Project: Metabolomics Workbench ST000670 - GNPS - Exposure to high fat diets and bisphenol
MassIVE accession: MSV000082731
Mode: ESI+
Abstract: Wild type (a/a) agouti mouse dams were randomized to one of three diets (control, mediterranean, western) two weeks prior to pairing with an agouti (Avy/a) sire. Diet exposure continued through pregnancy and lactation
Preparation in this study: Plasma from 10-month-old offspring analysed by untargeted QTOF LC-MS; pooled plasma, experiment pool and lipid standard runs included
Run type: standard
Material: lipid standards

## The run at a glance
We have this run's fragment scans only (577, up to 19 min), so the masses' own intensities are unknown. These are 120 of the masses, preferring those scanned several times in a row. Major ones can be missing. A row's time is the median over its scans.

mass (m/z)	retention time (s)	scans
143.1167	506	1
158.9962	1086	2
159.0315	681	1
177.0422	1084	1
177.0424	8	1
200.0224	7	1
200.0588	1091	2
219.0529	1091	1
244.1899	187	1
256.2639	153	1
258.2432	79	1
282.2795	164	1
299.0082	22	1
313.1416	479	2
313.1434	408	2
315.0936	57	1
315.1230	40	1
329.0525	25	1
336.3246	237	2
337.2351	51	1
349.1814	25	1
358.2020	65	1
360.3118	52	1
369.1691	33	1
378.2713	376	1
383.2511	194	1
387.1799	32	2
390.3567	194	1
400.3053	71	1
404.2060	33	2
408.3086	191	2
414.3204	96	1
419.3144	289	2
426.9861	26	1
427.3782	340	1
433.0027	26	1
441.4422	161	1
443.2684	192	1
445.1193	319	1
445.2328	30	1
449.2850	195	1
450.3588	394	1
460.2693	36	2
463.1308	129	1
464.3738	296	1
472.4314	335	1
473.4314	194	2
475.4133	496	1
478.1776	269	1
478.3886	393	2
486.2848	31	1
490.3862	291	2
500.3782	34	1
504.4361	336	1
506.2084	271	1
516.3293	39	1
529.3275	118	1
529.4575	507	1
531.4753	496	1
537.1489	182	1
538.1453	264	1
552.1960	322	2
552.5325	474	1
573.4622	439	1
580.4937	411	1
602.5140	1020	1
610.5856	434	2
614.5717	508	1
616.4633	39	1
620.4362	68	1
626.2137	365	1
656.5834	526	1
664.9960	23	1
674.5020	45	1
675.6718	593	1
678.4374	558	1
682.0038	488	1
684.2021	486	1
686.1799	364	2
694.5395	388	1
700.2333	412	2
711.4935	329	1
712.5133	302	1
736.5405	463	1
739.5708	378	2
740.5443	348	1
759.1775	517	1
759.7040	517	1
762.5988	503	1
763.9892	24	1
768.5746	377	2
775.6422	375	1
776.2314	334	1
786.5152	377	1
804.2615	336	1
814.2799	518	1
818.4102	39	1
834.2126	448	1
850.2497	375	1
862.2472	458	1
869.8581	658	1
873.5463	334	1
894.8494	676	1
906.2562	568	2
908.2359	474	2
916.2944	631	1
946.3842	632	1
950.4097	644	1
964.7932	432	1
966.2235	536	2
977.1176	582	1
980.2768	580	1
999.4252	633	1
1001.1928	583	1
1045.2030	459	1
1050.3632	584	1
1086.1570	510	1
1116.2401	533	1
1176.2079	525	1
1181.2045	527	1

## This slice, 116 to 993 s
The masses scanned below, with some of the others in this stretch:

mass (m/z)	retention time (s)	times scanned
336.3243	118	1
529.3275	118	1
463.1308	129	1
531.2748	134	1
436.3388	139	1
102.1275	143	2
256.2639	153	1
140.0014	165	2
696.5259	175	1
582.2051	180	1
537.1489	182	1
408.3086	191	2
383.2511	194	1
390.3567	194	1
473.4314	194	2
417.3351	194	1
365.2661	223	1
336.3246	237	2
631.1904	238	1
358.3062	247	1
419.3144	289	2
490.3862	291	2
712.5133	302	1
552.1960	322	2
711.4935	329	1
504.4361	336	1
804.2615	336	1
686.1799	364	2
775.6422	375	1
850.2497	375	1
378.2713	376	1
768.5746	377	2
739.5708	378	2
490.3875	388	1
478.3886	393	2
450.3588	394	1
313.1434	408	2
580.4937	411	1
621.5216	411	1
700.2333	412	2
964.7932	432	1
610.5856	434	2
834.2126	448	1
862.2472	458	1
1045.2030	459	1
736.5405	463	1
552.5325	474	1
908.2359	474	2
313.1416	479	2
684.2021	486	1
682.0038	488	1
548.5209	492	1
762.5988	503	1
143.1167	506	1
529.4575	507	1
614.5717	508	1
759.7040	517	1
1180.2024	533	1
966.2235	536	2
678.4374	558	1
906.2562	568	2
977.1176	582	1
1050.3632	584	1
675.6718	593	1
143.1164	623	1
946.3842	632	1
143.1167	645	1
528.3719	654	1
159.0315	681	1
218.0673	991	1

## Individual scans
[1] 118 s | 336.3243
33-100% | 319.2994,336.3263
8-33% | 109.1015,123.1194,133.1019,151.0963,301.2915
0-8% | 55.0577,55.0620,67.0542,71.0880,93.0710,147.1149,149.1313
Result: Best ion formula, uncertain: C22H42NO+.
Peak formulas, by exact mass:
- 336.3263 = C22H42NO+ precursor
- 319.2994 = C22H39O+ (NH3 lost)
- 133.1019 = C10H13+
- 109.1015 = C8H13+
- 67.0542 = C5H7+

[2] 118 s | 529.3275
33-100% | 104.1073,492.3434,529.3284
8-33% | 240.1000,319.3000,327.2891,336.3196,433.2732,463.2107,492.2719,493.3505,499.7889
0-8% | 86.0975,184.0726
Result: Losses from the precursor: HCl to 493.3505. Low-mass fragments fit 104.1073 C5H14NO+.

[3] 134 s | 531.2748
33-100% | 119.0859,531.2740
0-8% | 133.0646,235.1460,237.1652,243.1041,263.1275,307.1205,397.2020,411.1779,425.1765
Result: Best ion formula, uncertain: C33H39O6+. This ion alone may not settle the call.
Peak formulas, by exact mass:
- 531.2740 = C33H39O6+ precursor
- 411.1779 = C24H27O6+ (C9H12 lost)
- 397.2020 = C24H29O5+ (C9H10O lost)
- 263.1275 = C15H19O4+
- 133.0646 = C9H9O+
- 119.0859 = C9H11+

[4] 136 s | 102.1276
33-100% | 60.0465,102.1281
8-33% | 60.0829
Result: Best ion formula, uncertain: C6H16N+.

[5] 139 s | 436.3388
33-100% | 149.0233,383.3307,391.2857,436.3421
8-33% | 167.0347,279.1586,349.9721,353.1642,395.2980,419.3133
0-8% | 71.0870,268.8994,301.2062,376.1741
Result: Best ion formula, uncertain: C26H46NO4+.
Peak formulas, by exact mass:
- 436.3421 = C26H46NO4+ precursor
- 419.3133 = C26H43O4+ (NH3 lost)
- 391.2857 = C24H39O4+ (C2H7N lost)
- 279.1586 = C16H23O4+ (C10H23N lost)
- 167.0347 = C8H7O4+
- 149.0233 = C8H5O3+

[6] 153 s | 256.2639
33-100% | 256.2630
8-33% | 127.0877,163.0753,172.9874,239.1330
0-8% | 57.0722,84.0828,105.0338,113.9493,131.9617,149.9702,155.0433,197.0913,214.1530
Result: Best ion formula, uncertain: C16H34NO+. The call may need more than this one scan.

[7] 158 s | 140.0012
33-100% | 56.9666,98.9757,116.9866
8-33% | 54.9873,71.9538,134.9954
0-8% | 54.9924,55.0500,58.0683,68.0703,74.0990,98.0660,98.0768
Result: Likely inorganic or metal-containing ion.

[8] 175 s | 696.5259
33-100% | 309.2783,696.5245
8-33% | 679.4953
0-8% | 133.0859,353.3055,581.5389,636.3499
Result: [M+NH4]+ of C36H70O11; a weak lead is CCCCCCCCC=CCCCCCCCC(=O)OCCOCCOCCOCCOCCOCCOCCOCCOCCO or something close to it. Class: Fatty Acyls.
Peak formulas, by exact mass:
- 696.5245 = C36H74NO11+ precursor
- 679.4953 = C36H71O11+ (NH3 lost)
- 309.2783 = C20H37O2+

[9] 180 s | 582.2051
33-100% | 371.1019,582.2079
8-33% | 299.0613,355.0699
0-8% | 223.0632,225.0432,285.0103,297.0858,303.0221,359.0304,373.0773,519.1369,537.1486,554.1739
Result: Likely siloxane background ion.

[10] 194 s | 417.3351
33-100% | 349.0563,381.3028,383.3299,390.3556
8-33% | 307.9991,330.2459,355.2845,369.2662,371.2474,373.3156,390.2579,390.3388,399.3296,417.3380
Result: Likely formula C27H44O3 ([M+H]+, ion C27H45O3+).

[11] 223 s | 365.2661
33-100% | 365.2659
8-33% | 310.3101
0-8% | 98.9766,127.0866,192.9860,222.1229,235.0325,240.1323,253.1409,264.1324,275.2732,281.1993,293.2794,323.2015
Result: Best ion formula, uncertain: C20H38NaO4+. This ion alone may not settle the call.

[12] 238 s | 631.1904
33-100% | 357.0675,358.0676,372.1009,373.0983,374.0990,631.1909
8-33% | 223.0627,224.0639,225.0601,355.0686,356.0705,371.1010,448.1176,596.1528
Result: Losses from the precursor: H2O + NH3 to 596.1528.

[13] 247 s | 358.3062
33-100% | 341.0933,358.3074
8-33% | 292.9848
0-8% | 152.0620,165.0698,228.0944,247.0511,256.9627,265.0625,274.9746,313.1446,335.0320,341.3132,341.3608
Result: Composition C22H41NNaO+; not identified further. This ion alone may not settle the call.

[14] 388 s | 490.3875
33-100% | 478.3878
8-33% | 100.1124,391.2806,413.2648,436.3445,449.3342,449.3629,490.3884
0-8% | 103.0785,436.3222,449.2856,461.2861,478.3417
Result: Formula candidates: C30H52NO4+, score 0.62. The first would be C30H51NO4 as [M+H]+. Assuming C30H52NO4+: fragment formulas: 449.3629 C28H49O4+, 436.3445 C26H46NO4+, 100.1124 C6H14N+.

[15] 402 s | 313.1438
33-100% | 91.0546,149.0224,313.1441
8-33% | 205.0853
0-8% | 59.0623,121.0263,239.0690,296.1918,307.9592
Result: [M+H]+ of C19H20O4; probably Benzyl butyl phthalate, CCCCOC(=O)c1ccccc1C(=O)OCc1ccccc1 or a near isomer. Class: Benzene and substituted derivatives.
Structure candidates for C19H20O4 [M+H]+, most likely first:
- Benzyl butyl phthalate, CCCCOC(=O)c1ccccc1C(=O)OCc1ccccc1, p=0.45
- not listed, p=0.55
Peak formulas, by exact mass:
- 313.1441 = C19H21O4+ precursor
- 205.0853 = C12H13O3+ (C7H8O lost)
- 149.0224 = C8H5O3+ (C11H16O lost)
- 91.0546 = C7H7+

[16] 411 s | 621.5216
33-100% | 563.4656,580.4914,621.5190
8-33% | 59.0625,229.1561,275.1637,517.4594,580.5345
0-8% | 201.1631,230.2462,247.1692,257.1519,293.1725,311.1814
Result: Best ion formula, uncertain: C37H69N2O5+. This ion alone may not settle the call.
Peak formulas, by exact mass:
- 621.5190 = C37H69N2O5+ precursor
- 580.4914 = C35H66NO5+ (C2H3N lost)
- 563.4656 = C35H63O5+ (C2H6N2 lost)
- 275.1637 = C17H23O3+
- 247.1692 = C16H23O2+
- 201.1631 = C15H21+

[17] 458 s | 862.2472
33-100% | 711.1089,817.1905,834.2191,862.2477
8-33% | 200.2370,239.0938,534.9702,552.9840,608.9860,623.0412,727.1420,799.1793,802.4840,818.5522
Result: Losses from the precursor: C2H4 to 834.2191, C2H7N to 817.1905.

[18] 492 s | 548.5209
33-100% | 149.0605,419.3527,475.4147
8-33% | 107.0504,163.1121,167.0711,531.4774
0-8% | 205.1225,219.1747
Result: Low-mass fragments fit 167.0711 C9H11O3+, 163.1121 C11H15O+.

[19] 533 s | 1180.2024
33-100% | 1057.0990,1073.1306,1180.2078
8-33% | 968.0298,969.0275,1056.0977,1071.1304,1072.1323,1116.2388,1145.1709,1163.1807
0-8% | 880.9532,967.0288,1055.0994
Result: Losses from the precursor: NH3 to 1163.1807, H2O + NH3 to 1145.1709.

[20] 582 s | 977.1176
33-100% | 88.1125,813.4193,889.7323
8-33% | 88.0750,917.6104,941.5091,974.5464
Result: Low-mass fragments fit 88.1125 C5H14N+, 88.0750 C4H10NO+.

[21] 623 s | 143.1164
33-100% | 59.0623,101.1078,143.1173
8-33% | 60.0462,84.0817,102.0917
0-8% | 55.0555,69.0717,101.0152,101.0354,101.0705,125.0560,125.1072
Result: Low-mass fragments fit 125.1072 C7H13N2+, 102.0917 C5H12NO+, 101.1078 C5H13N2+.

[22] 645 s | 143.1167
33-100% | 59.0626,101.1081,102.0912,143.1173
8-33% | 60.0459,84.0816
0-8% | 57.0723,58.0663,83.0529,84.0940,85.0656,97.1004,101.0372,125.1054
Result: Composition C7H15N2O+; not identified further.
Peak formulas, by exact mass:
- 143.1173 = C7H15N2O+ precursor
- 102.0912 = C5H12NO+ (C2H3N lost)
- 101.1081 = C5H13N2+ (C2H2O lost)
- 85.0656 = C5H9O+ (C2H6N2 lost)
- 84.0816 = C5H10N+ (C2H5NO lost)

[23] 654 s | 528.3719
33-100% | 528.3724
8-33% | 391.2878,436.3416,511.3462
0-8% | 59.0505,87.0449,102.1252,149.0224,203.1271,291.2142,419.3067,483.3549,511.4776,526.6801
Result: Best ion formula, uncertain: C29H54NO5S+.
Peak formulas, by exact mass:
- 528.3724 = C29H54NO5S+ precursor
- 511.3462 = C29H51O5S+ (NH3 lost)
- 436.3416 = C26H46NO4+ (C3H8OS lost)
- 391.2878 = C21H43O4S+ (C8H11NO lost)
- 291.2142 = C19H31S+
- 203.1271 = C10H19O4+
- 149.0224 = C8H5O3+
- 87.0449 = C4H7O2+

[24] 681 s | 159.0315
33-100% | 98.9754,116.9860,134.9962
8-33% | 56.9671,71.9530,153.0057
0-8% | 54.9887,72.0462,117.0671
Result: Likely inorganic or metal-containing ion.

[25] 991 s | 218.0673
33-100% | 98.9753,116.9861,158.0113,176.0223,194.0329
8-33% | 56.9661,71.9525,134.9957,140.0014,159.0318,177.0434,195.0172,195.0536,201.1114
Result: Likely calcium adduct ion: CaC5H14N4O3+.

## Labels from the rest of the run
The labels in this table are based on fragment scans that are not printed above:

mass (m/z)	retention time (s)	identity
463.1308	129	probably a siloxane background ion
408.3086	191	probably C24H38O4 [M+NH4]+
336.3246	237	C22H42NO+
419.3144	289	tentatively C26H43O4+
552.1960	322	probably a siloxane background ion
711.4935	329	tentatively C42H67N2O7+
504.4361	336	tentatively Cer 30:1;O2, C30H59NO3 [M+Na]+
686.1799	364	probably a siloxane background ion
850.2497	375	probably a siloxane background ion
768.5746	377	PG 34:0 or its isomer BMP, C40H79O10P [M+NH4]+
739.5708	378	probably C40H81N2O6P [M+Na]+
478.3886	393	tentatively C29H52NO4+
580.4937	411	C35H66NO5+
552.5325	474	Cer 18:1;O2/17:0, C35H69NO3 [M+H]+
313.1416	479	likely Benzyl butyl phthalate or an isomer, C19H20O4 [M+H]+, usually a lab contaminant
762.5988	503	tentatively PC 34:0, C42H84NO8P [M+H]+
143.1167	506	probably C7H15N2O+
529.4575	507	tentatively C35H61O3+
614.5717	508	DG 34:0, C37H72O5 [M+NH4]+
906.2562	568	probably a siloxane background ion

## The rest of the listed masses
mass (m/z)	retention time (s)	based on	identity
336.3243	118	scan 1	tentatively C22H42NO+
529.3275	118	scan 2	unassigned
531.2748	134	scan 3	tentatively C33H39O6+
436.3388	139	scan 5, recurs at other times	tentatively C26H46NO4+ (perhaps background, or a peak's tail)
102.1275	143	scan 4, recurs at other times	tentatively C6H16N+ (perhaps background, or a peak's tail)
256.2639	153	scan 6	tentatively C16H34NO+
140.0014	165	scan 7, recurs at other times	probably an inorganic or metal-containing ion (perhaps background, or a peak's tail)
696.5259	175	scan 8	tentatively CCCCCCCCC=CCCCCCCCC(=O)OCCOCCOCCOCCOCCOCCOCCOCCOCCO or an isomer, C36H70O11 [M+NH4]+, usually a lab contaminant
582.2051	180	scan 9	probably a siloxane background ion
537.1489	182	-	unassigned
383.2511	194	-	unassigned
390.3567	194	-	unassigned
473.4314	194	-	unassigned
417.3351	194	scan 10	probably C27H44O3 [M+H]+
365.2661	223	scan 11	tentatively C20H38NaO4+
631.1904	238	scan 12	unassigned
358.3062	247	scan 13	probably C22H41NNaO+
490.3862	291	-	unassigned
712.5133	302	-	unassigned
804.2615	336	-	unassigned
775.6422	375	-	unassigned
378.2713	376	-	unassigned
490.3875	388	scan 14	unassigned
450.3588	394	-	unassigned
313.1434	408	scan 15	likely Benzyl butyl phthalate or an isomer, C19H20O4 [M+H]+, usually a lab contaminant
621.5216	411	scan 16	tentatively C37H69N2O5+
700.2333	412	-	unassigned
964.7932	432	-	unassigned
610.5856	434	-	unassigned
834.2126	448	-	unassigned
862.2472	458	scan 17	unassigned
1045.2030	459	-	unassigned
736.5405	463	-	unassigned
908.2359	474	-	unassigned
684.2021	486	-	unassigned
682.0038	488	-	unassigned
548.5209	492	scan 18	unassigned
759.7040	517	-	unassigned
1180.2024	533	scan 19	unassigned
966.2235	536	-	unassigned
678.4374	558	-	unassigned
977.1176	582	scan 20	unassigned
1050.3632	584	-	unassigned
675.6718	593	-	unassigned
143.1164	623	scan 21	unassigned
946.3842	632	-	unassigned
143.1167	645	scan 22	C7H15N2O+
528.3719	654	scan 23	tentatively C29H54NO5S+
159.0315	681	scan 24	probably an inorganic or metal-containing ion
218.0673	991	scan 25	probably a calcium adduct ion